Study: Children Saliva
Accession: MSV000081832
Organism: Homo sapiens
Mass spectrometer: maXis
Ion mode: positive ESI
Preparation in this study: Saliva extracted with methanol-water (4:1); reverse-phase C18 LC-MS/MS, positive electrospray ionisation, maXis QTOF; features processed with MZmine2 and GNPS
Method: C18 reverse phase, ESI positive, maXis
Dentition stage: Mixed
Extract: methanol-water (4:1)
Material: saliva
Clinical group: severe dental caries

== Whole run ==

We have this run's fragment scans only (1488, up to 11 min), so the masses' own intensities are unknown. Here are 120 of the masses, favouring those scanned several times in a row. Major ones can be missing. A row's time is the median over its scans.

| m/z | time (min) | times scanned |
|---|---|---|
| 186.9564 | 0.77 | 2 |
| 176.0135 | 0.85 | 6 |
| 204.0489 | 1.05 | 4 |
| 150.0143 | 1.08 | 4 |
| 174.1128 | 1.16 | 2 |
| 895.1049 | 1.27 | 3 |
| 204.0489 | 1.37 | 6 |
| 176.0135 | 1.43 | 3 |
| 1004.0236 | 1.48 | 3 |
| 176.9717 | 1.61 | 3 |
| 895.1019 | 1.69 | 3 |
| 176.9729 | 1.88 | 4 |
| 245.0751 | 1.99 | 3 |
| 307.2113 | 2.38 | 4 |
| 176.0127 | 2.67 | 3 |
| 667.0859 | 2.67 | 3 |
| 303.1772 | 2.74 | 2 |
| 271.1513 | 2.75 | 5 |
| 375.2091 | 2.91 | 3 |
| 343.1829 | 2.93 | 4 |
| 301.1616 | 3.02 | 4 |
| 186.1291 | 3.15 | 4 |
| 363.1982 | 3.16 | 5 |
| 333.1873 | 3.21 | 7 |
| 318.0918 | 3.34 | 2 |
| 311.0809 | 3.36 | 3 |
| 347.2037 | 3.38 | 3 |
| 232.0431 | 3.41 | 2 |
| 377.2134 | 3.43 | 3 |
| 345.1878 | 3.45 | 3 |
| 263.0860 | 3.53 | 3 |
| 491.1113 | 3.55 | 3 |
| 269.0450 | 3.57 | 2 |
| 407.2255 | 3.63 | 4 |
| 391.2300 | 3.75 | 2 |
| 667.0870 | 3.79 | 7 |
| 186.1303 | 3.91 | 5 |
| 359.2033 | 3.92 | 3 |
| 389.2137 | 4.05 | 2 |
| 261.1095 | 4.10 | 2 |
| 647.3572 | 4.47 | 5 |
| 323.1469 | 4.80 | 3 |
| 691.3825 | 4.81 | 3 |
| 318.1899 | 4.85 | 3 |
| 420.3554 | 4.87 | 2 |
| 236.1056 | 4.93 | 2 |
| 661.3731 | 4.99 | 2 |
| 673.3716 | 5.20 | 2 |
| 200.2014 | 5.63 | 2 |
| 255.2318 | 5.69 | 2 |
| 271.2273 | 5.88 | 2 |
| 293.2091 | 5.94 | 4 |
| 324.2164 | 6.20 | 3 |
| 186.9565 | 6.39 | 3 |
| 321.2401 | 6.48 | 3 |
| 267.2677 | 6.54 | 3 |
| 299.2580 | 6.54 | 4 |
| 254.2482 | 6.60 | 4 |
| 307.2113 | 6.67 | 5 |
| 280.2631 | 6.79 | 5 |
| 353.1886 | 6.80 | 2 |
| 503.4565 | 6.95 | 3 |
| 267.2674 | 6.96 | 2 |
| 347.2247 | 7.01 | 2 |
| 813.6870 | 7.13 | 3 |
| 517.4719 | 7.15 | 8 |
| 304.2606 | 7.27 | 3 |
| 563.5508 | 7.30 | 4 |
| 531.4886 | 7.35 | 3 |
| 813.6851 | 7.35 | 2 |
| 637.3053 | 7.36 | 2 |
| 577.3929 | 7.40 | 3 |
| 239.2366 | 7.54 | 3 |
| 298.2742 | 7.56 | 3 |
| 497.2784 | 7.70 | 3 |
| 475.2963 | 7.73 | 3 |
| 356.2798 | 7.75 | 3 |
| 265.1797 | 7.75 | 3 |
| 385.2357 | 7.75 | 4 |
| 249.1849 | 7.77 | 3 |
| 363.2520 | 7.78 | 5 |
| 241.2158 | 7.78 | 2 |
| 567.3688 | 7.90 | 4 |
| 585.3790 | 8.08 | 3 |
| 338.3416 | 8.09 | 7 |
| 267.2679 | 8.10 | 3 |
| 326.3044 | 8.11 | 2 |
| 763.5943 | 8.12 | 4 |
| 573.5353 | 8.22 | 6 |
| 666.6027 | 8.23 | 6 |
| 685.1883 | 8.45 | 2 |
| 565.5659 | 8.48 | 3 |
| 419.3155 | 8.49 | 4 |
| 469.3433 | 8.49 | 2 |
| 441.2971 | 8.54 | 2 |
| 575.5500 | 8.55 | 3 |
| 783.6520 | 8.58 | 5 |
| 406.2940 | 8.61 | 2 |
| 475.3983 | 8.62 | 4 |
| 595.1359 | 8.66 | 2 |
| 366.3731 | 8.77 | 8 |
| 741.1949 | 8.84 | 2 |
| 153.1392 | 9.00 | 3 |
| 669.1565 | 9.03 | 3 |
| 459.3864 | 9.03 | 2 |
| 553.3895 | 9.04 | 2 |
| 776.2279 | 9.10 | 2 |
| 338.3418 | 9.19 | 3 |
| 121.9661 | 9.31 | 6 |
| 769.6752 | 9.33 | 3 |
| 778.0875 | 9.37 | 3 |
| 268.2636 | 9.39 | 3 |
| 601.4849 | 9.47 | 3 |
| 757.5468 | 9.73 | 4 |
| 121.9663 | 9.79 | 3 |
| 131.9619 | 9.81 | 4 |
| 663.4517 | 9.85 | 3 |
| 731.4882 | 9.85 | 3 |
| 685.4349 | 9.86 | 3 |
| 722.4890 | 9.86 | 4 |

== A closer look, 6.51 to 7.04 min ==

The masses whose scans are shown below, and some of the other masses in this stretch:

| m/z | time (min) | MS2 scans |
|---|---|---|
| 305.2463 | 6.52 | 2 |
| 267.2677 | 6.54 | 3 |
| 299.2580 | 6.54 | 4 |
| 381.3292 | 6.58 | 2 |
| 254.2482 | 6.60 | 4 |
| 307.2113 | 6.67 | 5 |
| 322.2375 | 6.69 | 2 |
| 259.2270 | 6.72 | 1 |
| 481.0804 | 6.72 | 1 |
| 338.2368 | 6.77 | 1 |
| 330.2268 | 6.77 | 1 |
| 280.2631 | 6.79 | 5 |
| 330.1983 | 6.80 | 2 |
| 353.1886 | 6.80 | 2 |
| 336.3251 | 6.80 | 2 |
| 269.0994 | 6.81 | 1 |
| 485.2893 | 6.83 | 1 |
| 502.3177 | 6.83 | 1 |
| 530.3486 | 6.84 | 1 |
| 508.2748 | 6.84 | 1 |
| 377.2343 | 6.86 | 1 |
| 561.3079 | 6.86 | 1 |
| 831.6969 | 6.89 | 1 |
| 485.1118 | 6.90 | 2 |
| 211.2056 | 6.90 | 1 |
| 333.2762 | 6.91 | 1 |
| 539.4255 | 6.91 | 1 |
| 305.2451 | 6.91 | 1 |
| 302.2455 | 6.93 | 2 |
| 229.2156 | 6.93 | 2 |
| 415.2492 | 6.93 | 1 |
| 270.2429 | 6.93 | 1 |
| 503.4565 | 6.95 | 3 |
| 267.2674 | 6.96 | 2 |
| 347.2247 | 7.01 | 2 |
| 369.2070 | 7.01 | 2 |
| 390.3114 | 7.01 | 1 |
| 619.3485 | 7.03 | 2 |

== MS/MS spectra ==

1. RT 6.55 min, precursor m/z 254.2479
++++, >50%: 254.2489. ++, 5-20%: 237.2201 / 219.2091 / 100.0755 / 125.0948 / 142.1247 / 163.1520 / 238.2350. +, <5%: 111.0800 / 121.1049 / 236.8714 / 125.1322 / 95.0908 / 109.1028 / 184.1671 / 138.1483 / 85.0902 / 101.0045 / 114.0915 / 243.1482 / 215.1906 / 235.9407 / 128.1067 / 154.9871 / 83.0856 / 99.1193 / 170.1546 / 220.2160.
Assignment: Ion formula C16H32NO+; adduct and structure open.

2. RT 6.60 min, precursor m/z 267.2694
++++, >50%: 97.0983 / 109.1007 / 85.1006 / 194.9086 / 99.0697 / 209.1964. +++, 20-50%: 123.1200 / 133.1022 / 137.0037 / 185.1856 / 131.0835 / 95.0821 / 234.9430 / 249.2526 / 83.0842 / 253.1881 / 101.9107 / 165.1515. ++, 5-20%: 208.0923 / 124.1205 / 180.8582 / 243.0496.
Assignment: By mass alone: 109.1007 C8H13+, 85.1006 C6H13+. No confident formula. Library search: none.

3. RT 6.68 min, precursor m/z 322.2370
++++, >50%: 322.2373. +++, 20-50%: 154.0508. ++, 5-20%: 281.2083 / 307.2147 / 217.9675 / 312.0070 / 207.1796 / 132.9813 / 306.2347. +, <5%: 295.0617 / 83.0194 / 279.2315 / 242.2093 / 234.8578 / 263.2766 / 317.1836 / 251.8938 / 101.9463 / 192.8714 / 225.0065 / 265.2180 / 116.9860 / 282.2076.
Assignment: Best ion formula, uncertain: C19H32NO3+. A better scan would help confirm this.

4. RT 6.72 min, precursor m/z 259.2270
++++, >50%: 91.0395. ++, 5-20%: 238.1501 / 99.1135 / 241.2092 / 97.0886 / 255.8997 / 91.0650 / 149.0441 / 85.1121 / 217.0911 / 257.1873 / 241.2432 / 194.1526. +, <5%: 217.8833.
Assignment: Likely formula C15H30O3 ([M+H]+, ion C15H31O3+).
Chance of each structure for C15H30O3 [M+H]+: 0.23 dodecyl 2-hydroxypropanoate, CCCCCCCCCCCCOC(=O)C(C)O | 0.77 none of these
Fragment ions: 91.0395: C3H7O3+

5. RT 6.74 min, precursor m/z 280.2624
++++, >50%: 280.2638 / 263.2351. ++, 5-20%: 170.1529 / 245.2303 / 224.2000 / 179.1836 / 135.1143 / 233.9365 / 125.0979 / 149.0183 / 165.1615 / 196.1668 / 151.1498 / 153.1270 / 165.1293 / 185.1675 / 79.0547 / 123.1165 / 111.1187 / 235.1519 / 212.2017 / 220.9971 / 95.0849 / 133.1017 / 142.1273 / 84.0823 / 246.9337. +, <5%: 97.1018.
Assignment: Best ion formula, uncertain: C18H34NO+.
Fragment ions: 280.2638: C18H34NO+ precursor | 263.2351: C18H31O+ | 224.2000: C14H26NO+ | 212.2017: C13H26NO+ | 170.1529: C10H20NO+ | 153.1270: C10H17O+ | 133.1017: C10H13+ | 123.1165: C9H15+ | 97.1018: C7H13+ | 95.0849: C7H11+ | 79.0547: C6H7+

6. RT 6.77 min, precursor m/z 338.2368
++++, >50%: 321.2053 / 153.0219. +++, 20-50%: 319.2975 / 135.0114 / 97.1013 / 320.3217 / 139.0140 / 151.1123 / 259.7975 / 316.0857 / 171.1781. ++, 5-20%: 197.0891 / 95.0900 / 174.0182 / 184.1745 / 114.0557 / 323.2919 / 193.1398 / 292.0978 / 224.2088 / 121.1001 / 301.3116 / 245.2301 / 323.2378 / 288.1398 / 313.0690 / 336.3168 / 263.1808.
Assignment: Best ion formula, uncertain: C16H36NO4S+. A better scan would help confirm this.

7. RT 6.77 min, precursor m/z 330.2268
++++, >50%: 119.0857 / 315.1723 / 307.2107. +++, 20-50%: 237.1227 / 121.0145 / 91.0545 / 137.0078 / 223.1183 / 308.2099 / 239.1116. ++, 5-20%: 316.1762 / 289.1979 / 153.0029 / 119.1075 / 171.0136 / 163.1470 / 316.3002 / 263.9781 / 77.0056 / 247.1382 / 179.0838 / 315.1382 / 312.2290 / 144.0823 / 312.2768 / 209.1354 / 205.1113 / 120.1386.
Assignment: Best ion formula, uncertain: C17H32NO5+. Some main peaks are unassigned, so the spectrum may be mixed.

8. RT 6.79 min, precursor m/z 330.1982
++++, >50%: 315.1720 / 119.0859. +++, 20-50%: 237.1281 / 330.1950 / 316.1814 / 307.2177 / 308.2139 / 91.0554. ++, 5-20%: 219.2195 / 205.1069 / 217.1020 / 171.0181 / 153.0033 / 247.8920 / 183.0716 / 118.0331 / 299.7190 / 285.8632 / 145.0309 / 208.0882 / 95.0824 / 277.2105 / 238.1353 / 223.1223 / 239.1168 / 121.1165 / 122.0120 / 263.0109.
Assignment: Likely formula C22H23N3 ([M+H]+, ion C22H24N3+). A better scan would help confirm this.
Chance of each structure for C22H23N3 [M+H]+: 0.15 new fuchsin free base, CC1=CC(=C(c2ccc(N)c(C)c2)c2ccc(N)c(C)c2)C=CC1=N | 0.85 none of these
Fragment ions: 330.1950: C22H24N3+ precursor | 316.1814: C21H22N3+ | 315.1720: C21H21N3+• | 238.1353: C15H16N3+ | 223.1223: C15H15N2+ | 217.1020: C17H13+ | 208.0882: C13H10N3+ | 119.0859: C9H11+

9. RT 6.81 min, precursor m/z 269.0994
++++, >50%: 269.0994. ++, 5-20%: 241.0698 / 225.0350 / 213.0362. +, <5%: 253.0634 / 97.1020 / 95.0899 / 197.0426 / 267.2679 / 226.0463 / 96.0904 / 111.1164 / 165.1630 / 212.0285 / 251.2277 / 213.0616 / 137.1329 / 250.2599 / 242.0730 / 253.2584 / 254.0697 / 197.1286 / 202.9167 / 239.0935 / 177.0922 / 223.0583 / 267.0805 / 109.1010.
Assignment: Ion formula C17H17OS+; adduct and structure open.

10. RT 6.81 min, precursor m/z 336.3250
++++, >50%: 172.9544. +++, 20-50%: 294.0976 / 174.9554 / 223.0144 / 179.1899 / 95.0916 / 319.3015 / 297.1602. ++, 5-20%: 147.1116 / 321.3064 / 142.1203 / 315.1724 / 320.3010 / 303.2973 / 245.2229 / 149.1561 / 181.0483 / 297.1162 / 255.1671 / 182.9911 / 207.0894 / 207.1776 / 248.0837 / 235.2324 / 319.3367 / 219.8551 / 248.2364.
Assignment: Best ion formula, uncertain: C22H42NO+. A better scan would help confirm this. Some main peaks are unassigned, so the spectrum may be mixed.

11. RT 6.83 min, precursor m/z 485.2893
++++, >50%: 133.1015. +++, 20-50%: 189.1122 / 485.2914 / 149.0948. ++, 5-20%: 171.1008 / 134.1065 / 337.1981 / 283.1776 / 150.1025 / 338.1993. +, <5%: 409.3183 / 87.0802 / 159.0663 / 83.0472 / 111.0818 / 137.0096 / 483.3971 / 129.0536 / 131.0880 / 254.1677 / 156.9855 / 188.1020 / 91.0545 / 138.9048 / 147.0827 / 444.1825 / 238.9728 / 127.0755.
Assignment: Likely CCCc1ccc(C2OC(C(O)CO)C3OC(c4ccc(CCC)cc4)OC(CCC)C3O2)cc1 (C29H40O6, [M+H]+). A better scan would help confirm this.
Chance of each structure for C29H40O6 [M+H]+: 0.77 CCCc1ccc(C2OC(C(O)CO)C3OC(c4ccc(CCC)cc4)OC(CCC)C3O2)cc1 | 0.23 none of these
Fragment ions: 485.2914: C29H41O6+ precursor | 189.1122: C9H17O4+ | 171.1008: C9H15O3+ | 133.1015: C10H13+ | 87.0802: C5H11O+

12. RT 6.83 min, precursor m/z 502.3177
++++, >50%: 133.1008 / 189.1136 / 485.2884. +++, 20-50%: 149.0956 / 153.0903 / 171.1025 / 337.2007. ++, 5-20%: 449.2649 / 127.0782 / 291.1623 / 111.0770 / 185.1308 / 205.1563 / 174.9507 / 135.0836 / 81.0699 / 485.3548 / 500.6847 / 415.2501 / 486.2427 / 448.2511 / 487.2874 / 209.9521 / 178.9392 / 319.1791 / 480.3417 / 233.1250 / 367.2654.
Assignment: Comes out with scan 11, and together they fit one molecule, C29H40O6, as [M+H]+ there and [M+NH4]+ here. That would make the ion C29H44NO6+.
Fragment ions: 485.2884: C29H41O6+ | 367.2654: C25H35O2+ | 337.2007: C19H29O5+ | 319.1791: C18H25NO4+• | 189.1136: C12H15NO+• | 171.1025: C9H15O3+ | 153.0903: C9H13O2+ | 149.0956: C10H13O+ | 133.1008: C10H13+ | 81.0699: C6H9+

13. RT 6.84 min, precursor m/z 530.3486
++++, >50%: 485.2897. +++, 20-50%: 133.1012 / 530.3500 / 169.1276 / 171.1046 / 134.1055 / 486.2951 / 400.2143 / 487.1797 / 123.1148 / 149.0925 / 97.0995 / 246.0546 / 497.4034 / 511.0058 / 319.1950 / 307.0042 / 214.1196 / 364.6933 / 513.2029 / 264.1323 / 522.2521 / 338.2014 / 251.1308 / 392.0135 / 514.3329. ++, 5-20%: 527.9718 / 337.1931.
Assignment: Neutral losses: C2H7N to 485.2897. By mass alone: 133.1012 C10H13+. No confident formula. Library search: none.

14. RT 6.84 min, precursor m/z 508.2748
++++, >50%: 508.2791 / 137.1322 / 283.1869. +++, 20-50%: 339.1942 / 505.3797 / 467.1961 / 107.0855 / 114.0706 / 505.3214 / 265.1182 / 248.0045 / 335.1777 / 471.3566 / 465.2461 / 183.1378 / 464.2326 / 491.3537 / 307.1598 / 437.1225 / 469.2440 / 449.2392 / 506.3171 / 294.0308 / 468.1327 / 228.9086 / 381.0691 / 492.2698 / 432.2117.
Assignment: By mass alone: 137.1322 C10H17+, 107.0855 C8H11+. No confident formula. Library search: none.

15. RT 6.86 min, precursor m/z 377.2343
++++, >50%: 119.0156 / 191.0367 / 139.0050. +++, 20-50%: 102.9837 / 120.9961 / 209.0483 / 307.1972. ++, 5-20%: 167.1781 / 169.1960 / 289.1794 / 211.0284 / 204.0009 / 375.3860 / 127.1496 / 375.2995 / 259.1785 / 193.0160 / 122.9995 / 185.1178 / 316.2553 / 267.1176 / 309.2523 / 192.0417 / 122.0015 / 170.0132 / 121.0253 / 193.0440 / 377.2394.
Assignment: Likely formula C19H36O5S ([M+H]+, ion C19H37O5S+).
Fragment ions: 377.2394: C19H37O5S+ precursor | 209.0483: C7H13O5S+ | 193.0160: C6H9O5S+ | 191.0367: C7H11O4S+ | 185.1178: C10H17O3+ | 169.1960: C12H25+ | 167.1781: C12H23+ | 139.0050: C3H7O4S+ | 120.9961: C3H5O3S+ | 119.0156: C4H7O2S+ | 102.9837: C3H3O2S+

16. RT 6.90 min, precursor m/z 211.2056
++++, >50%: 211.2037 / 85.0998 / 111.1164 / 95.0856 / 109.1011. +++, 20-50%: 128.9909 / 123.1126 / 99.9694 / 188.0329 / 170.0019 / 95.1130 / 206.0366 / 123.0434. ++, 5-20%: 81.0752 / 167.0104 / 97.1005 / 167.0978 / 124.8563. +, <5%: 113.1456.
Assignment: By mass alone: 111.1164 C8H15+, 109.1011 C8H13+, 97.1005 C7H13+, 95.0856 C7H11+. No confident formula. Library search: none.

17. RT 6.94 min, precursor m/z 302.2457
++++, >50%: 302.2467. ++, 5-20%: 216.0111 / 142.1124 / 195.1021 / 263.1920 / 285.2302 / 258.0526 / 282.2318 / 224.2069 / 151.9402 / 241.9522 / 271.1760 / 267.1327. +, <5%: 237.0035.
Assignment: Best ion formula, uncertain: C18H33NNaO+. Another ion of the same compound would help confirm this.

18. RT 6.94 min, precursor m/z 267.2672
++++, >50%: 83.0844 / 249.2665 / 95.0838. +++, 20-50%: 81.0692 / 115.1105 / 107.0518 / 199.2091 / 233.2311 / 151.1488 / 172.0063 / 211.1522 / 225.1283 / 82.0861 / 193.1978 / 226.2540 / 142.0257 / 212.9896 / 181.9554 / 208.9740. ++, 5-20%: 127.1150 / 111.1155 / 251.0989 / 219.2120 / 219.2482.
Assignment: By mass alone: 151.1488 C11H19+, 83.0844 C6H11+, 81.0692 C6H9+. No confident formula. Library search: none.

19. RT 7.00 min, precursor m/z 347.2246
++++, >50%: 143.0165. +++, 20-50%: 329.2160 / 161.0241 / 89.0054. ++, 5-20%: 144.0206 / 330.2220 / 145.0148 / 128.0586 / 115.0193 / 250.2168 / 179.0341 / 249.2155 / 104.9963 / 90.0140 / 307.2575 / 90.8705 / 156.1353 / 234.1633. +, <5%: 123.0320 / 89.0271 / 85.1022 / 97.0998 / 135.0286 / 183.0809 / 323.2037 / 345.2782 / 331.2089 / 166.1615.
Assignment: Best ion formula, uncertain: C18H35O4S+.
Fragment ions: 329.2160: C18H33O3S+ | 143.0165: C6H7O2S+ | 89.0054: C3H5OS+ | 85.1022: C6H13+

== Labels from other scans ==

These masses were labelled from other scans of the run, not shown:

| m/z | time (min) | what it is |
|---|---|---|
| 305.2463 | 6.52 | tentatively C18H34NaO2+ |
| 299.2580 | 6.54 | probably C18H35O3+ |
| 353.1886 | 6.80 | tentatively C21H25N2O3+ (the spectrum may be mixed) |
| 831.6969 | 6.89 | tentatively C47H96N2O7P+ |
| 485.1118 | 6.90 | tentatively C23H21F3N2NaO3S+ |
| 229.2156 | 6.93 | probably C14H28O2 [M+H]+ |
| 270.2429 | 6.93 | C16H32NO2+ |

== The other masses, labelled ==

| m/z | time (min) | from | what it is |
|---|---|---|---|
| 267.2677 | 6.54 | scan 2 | unknown |
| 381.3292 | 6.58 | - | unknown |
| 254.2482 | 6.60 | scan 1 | probably C16H32NO+ |
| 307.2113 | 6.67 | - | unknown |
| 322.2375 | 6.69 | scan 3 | tentatively C19H32NO3+ |
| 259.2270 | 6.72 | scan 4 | probably C15H30O3 [M+H]+ |
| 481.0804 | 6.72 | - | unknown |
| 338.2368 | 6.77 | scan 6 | tentatively C16H36NO4S+ |
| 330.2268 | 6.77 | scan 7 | tentatively C17H32NO5+ (the spectrum may be mixed) |
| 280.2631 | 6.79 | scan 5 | tentatively C18H34NO+ |
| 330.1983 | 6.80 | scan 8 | probably C22H23N3 [M+H]+ |
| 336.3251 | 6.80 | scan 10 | tentatively C22H42NO+ (the spectrum may be mixed) |
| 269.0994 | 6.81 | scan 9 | probably C17H17OS+ |
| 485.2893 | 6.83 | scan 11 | likely CCCc1ccc(C2OC(C(O)CO)C3OC(c4ccc(CCC)cc4)OC(CCC)C3O2)cc1, C29H40O6 [M+H]+ |
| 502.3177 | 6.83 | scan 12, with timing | probably [M+NH4]+ of the molecule that gives 485.2893 (C29H40O6) |
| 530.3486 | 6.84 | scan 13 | unknown |
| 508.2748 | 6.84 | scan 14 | unknown |
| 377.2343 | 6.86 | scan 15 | probably C19H36O5S [M+H]+ |
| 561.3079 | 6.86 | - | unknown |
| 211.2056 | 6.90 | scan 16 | unknown |
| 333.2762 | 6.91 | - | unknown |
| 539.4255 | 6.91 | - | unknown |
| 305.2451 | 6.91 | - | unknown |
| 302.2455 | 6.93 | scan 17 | tentatively C18H33NNaO+ |
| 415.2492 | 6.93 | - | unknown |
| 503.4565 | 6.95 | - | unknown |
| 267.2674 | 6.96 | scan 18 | unknown |
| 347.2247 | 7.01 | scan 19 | tentatively C18H35O4S+ |
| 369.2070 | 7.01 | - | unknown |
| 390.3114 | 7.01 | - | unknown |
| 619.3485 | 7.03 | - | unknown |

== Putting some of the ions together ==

- At 6.83 min, 2 masses probably come from one molecule, likely CCCc1ccc(C2OC(C(O)CO)C3OC(c4ccc(CCC)cc4)OC(CCC)C3O2)cc1 (C29H40O6): 485.2893 [M+H]+ and 502.3177 [M+NH4]+.